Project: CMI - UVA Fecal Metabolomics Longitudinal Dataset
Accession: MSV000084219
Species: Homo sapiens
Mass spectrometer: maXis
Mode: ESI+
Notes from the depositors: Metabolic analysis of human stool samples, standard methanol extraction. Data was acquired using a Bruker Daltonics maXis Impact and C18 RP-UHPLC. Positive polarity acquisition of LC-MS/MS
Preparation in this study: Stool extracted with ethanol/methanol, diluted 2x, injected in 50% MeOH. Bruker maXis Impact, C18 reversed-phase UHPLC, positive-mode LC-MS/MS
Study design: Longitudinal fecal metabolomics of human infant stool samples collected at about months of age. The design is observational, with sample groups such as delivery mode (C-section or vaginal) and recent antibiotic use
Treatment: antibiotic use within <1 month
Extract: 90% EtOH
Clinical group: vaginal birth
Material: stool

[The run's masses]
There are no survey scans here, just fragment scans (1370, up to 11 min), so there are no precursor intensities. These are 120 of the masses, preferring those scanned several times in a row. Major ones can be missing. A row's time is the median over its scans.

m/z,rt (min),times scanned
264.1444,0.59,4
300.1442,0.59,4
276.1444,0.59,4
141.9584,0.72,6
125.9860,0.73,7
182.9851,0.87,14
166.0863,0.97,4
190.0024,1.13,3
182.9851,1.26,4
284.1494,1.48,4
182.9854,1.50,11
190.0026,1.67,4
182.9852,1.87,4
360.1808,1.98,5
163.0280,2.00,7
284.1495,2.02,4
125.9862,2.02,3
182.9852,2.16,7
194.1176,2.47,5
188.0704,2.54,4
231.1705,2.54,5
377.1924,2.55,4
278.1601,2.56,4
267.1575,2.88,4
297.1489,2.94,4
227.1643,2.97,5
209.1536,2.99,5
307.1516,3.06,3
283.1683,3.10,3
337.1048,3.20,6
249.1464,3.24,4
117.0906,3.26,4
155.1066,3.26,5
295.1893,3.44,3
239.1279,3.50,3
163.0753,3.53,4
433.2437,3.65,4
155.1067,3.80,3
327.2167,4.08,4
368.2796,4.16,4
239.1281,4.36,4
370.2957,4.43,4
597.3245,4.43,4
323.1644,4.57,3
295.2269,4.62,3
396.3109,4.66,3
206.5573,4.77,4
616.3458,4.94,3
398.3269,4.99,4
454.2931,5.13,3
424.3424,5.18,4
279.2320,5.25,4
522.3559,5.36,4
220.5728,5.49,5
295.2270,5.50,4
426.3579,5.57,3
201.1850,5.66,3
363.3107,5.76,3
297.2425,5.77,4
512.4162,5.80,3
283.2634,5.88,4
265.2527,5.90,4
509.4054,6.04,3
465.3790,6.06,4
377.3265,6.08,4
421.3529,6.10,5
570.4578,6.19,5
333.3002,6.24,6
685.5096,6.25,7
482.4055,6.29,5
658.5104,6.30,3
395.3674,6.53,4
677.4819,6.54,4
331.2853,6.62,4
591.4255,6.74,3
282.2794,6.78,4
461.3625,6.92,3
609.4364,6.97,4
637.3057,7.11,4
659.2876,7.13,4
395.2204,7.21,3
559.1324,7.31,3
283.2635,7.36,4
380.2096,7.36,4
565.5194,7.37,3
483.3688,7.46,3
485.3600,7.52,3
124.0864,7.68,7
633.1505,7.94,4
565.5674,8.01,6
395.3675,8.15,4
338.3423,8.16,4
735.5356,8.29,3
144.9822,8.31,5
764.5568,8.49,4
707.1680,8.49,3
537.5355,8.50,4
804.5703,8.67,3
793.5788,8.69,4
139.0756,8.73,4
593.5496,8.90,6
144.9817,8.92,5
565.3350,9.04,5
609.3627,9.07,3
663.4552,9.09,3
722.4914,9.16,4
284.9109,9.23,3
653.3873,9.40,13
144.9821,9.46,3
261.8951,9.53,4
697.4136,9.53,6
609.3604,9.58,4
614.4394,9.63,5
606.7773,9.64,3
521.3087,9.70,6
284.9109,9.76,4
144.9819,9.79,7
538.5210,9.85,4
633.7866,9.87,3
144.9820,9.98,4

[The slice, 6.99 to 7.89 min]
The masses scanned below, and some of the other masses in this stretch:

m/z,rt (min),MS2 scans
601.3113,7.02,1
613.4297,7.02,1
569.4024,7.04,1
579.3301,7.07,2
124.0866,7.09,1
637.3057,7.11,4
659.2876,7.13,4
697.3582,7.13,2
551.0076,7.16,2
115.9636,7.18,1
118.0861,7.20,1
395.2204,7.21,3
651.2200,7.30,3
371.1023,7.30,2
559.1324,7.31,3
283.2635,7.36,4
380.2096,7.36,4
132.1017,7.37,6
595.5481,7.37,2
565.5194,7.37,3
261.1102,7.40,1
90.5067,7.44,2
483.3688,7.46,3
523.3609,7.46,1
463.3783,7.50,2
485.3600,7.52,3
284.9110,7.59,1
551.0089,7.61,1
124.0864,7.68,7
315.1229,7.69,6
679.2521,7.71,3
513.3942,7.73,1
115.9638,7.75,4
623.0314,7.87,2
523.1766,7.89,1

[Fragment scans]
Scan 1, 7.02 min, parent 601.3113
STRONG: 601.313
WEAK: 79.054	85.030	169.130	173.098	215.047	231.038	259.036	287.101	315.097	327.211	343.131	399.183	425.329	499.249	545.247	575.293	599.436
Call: Likely formula C28H51O10P ([M+Na]+, ion C28H51NaO10P+). Another ion of the same compound would help confirm this. (p = 0.75).
Peak assignments:
- 601.313: precursor
- 575.293: C26H49NaO10P+ (C2H2 lost)
- 545.247: C24H43NaO10P+ (C4H8 lost)
- 343.131: C16H24O6P+
- 327.211: C25H27+
- 315.097: C12H21NaO6P+
- 287.101: C11H21NaO5P+
- 231.038: C7H13NaO5P+
- 79.054: C6H7+

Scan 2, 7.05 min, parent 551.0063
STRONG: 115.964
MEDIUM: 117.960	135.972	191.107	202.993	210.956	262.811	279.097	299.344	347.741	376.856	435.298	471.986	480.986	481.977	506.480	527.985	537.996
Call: Likely inorganic or metal-containing ion. (p = 0.65)

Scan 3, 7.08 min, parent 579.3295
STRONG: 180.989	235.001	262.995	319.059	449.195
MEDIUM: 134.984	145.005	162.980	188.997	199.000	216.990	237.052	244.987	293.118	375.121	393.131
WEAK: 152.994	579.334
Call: Appears at about the same time as scan 1, and together they fit one molecule, C28H51O10P, as [M+Na]+ there and [M+H]+ here. So this ion is probably C28H52O10P+.
Peak assignments:
- 579.334: precursor
- 449.195: C20H34O9P+ (C8H18O lost)
- 393.131: C16H26O9P+ (C12H26O lost)
- 262.995: C8H8O8P+
- 237.052: C8H14O6P+
- 216.990: C7H6O6P+
- 199.000: C4H8O7P+
- 180.989: C4H6O6P+
- 162.980: C4H4O5P+
- 152.994: C3H6O5P+
- 145.005: C5H6O3P+
- 134.984: C3H4O4P+

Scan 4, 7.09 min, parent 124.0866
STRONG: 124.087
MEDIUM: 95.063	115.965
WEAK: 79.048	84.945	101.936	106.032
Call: Ion formula C6H10N3+; adduct and structure open. A better scan would help confirm this.

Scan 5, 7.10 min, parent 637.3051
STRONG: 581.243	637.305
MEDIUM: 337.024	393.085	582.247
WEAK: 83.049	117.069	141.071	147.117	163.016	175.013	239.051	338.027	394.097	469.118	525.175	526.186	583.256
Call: Tentative composition C33H51O8P2+. (p = 0.58).
Chance of each structure for C33H50O8P2 [M+H]+:
- CC(C)(C)c1ccc(OP2(=O)OCC3(CO2)COP(=O)(Oc2ccc(C(C)(C)C)cc2C(C)(C)C)OC3)c(C(C)(C)C)c1 (47%)
- not listed (53%)
Peak assignments:
- 637.305: precursor
- 583.256: C29H45O8P2+ (C4H6 lost)
- 581.243: C29H43O8P2+ (C4H8 lost)
- 469.118: C21H27O8P2+ (C12H24 lost)
- 393.085: C15H23O8P2+
- 163.016: C5H8O4P+
- 147.117: C11H15+

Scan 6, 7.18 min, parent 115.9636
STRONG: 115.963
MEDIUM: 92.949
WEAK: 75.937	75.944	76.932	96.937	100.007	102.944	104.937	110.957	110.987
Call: Likely inorganic or metal-containing ion. (p = 0.80)

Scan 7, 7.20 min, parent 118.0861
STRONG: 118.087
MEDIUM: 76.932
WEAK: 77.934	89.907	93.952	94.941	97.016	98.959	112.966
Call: Tentative composition C5H12NO2+.

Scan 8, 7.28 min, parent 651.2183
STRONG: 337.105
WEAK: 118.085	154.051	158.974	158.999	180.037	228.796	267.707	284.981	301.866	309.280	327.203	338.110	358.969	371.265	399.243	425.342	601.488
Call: Tentative composition C36H36NaO10+. A better scan would help confirm this. (p = 0.79)

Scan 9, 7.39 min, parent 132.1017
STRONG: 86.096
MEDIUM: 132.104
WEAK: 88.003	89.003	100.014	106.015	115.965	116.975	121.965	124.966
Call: [M+H]+ of C6H13NO2; a weak lead is Leucine, CC(C)CC(N)C(=O)O or something close to it. (p = 0.65). Likely class: Carboxylic acids and derivatives.
Peak assignments:
- 86.096: C5H12N+ (CH2O2 lost)

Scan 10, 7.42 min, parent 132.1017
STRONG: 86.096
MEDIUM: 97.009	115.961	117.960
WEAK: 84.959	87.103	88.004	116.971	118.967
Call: [M+H]+ of C6H13NO2; a weak lead is Leucine, CC(C)CC(N)C(=O)O or something close to it.

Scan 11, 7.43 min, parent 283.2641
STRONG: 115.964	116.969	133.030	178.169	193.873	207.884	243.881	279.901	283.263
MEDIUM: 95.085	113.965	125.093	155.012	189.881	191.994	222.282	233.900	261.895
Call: Tentative composition C18H35O2+. A better scan would help confirm this. Much of the strong signal is not assigned to this ion.

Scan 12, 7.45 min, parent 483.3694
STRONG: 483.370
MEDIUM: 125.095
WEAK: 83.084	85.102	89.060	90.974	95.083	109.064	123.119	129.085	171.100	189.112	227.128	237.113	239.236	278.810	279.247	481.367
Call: Low-mass fragments fit 89.060 C4H9O2+, 85.102 C6H13+. Often a marker: 89.060 (polyethylene glycol unit); isomers are possible. No formula scored well. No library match.

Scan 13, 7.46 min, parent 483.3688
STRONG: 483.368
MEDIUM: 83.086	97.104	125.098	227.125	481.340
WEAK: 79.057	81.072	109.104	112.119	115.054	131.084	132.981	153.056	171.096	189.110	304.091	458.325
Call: Low-mass fragments fit 115.054 C9H7+, 83.086 C6H11+. No formula scored well. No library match.

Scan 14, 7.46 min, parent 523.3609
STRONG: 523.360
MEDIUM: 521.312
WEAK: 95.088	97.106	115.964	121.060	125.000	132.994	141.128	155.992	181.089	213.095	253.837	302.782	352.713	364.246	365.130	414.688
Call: Tentative composition C28H52NaO7+. A better scan would help confirm this.

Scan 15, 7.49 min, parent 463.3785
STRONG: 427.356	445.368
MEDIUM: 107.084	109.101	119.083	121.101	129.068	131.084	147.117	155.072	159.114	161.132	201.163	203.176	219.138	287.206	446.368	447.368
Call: Ion formula C29H51O4+; adduct and structure open.

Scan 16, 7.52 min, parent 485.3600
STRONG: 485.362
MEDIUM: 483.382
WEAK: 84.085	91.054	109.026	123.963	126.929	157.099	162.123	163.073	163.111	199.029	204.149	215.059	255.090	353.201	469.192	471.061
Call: Ion formula C29H50NaO4+; adduct and structure open. Another ion of the same compound would help confirm this.

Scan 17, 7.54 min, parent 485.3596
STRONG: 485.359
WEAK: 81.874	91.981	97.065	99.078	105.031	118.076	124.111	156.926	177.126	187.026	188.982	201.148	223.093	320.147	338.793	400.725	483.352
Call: Ion formula C29H50NaO4+; adduct and structure open. Another ion of the same compound would help confirm this.

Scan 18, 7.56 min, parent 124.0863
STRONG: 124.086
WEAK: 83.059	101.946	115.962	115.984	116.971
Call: Ion formula C6H10N3+; adduct and structure open. A better scan would help confirm this.

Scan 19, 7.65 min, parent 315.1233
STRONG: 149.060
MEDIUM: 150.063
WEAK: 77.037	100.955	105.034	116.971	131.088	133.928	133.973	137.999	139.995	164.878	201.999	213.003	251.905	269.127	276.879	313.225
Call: [M+H]+ of C18H18O5; best candidate, uncertain: Diethylene glycol dibenzoate, O=C(OCCOCCOC(=O)c1ccccc1)c1ccccc1. A better scan would help confirm this. (p = 0.56).
Chance of each structure for C18H18O5 [M+H]+:
- Diethylene glycol dibenzoate, O=C(OCCOCCOC(=O)c1ccccc1)c1ccccc1 (56%)
- not listed (44%)
Peak assignments:
- 149.060: C9H9O2+ (C9H10O3 lost)
- 105.034: C7H5O+

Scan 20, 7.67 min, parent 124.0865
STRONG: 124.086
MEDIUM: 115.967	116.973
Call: Ion formula C6H10N3+; adduct and structure open. A better scan would help confirm this.

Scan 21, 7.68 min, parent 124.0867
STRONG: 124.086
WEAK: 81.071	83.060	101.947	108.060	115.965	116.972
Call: Ion formula C6H10N3+; adduct and structure open. A better scan would help confirm this.

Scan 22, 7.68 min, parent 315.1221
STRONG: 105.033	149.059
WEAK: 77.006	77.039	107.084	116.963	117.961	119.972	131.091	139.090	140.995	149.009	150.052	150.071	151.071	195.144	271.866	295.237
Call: [M+H]+ of C18H18O5; a weak lead is Diethylene glycol dibenzoate, O=C(OCCOCCOC(=O)c1ccccc1)c1ccccc1 or something close to it. A better scan would help confirm this. (p = 0.54).
Chance of each structure for C18H18O5 [M+H]+:
- Diethylene glycol dibenzoate, O=C(OCCOCCOC(=O)c1ccccc1)c1ccccc1 (46%)
- not listed (54%)
Peak assignments:
- 149.059: C9H9O2+ (C9H10O3 lost)
- 105.033: C7H5O+
- 77.039: C6H5+

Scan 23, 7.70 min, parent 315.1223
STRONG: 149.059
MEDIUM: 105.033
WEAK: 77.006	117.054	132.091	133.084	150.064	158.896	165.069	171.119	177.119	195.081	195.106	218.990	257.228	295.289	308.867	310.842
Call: [M+H]+ of C18H18O5; a weak lead is Diethylene glycol dibenzoate, O=C(OCCOCCOC(=O)c1ccccc1)c1ccccc1 or something close to it. A better scan would help confirm this. (p = 0.54).
Chance of each structure for C18H18O5 [M+H]+:
- Diethylene glycol dibenzoate, O=C(OCCOCCOC(=O)c1ccccc1)c1ccccc1 (38%)
- not listed (62%)
Peak assignments:
- 149.059: C9H9O2+ (C9H10O3 lost)
- 105.033: C7H5O+

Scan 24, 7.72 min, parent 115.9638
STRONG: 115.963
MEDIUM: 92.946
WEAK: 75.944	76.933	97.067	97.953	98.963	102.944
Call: Likely inorganic or metal-containing ion. (p = 0.80)

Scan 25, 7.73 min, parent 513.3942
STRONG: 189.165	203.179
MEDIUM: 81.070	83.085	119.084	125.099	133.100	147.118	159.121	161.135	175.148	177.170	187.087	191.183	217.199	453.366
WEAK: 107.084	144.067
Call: Ion formula C33H53O4+; adduct and structure open. Much of the strong signal is not assigned to this ion.

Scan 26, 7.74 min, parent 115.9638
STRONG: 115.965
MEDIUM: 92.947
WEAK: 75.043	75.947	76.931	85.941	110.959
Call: Likely inorganic or metal-containing ion. (p = 0.80)

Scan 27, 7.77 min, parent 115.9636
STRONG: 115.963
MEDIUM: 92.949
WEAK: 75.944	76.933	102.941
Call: Likely inorganic or metal-containing ion. (p = 0.80)

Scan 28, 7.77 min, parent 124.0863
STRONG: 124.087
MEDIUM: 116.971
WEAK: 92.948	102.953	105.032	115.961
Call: Ion formula C6H10N3+; adduct and structure open. A better scan would help confirm this.

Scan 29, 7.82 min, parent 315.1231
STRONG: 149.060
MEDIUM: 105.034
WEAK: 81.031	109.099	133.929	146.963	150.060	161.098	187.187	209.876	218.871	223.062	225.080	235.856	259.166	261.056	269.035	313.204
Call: [M+H]+ of C18H18O5; a weak lead is Diethylene glycol dibenzoate, O=C(OCCOCCOC(=O)c1ccccc1)c1ccccc1 or something close to it. A better scan would help confirm this. (p = 0.67).
Chance of each structure for C18H18O5 [M+H]+:
- Diethylene glycol dibenzoate, O=C(OCCOCCOC(=O)c1ccccc1)c1ccccc1 (42%)
- not listed (58%)
Peak assignments:
- 149.060: C9H9O2+ (C9H10O3 lost)
- 105.034: C7H5O+

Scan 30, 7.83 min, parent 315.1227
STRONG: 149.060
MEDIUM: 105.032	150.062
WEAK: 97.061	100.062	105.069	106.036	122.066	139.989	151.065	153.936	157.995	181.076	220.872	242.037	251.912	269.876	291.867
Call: [M+H]+ of C18H18O5; best candidate, uncertain: Diethylene glycol dibenzoate, O=C(OCCOCCOC(=O)c1ccccc1)c1ccccc1. (p = 0.52).
Chance of each structure for C18H18O5 [M+H]+:
- Diethylene glycol dibenzoate, O=C(OCCOCCOC(=O)c1ccccc1)c1ccccc1 (52%)
- not listed (48%)
Peak assignments:
- 149.060: C9H9O2+ (C9H10O3 lost)
- 105.069: C8H9+

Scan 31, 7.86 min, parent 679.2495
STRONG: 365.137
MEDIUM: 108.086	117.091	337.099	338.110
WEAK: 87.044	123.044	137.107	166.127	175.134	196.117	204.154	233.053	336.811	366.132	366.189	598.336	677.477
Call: Low-mass fragments fit 137.107 C8H13N2+, 123.044 C7H7O2+, 117.091 C6H13O2+, 87.044 C4H7O2+. Tentative formulas, best first: C35H39N2O12+, score 0.20. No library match.

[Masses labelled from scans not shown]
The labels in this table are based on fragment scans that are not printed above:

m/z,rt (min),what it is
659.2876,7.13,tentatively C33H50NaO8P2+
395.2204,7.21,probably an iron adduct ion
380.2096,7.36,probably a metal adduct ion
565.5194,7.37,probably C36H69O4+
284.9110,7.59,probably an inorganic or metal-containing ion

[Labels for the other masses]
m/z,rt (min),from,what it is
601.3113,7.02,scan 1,probably C28H51O10P [M+Na]+
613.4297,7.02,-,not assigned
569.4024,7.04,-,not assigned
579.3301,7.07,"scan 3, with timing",probably [M+H]+ of the molecule that gives 601.3113 (C28H51O10P)
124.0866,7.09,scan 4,probably C6H10N3+
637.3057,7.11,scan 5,tentatively C33H51O8P2+
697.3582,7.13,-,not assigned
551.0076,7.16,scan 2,probably an inorganic or metal-containing ion
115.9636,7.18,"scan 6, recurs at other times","probably an inorganic or metal-containing ion (perhaps background, or a peak's tail)"
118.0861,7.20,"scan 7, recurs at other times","tentatively C5H12NO2+ (perhaps background, or a peak's tail)"
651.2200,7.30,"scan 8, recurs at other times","tentatively C36H36NaO10+ (perhaps background, or a peak's tail)"
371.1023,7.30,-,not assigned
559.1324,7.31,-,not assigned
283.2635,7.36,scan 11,tentatively C18H35O2+ (the spectrum may be mixed)
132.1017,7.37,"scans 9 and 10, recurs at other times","tentatively Leucine or an isomer, C6H13NO2 [M+H]+ (perhaps background, or a peak's tail)"
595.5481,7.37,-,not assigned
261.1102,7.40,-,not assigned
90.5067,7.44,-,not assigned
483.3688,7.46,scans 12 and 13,not assigned
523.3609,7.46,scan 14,tentatively C28H52NaO7+
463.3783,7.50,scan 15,probably C29H51O4+
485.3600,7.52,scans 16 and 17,probably C29H50NaO4+
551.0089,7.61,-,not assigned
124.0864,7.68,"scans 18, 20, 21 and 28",probably C6H10N3+
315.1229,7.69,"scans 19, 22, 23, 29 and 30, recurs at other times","tentatively Diethylene glycol dibenzoate, C18H18O5 [M+H]+, usually a lab contaminant (perhaps background, or a peak's tail)"
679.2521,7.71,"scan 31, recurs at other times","not assigned (perhaps background, or a peak's tail)"
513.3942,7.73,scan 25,probably C33H53O4+ (the spectrum may be mixed)
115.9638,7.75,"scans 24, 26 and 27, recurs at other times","probably an inorganic or metal-containing ion (perhaps background, or a peak's tail)"
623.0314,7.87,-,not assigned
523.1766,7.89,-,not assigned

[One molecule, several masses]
- At 7.02 min, 2 masses probably come from one molecule, C28H51O10P: 601.3113 [M+Na]+ and 579.3301 [M+H]+.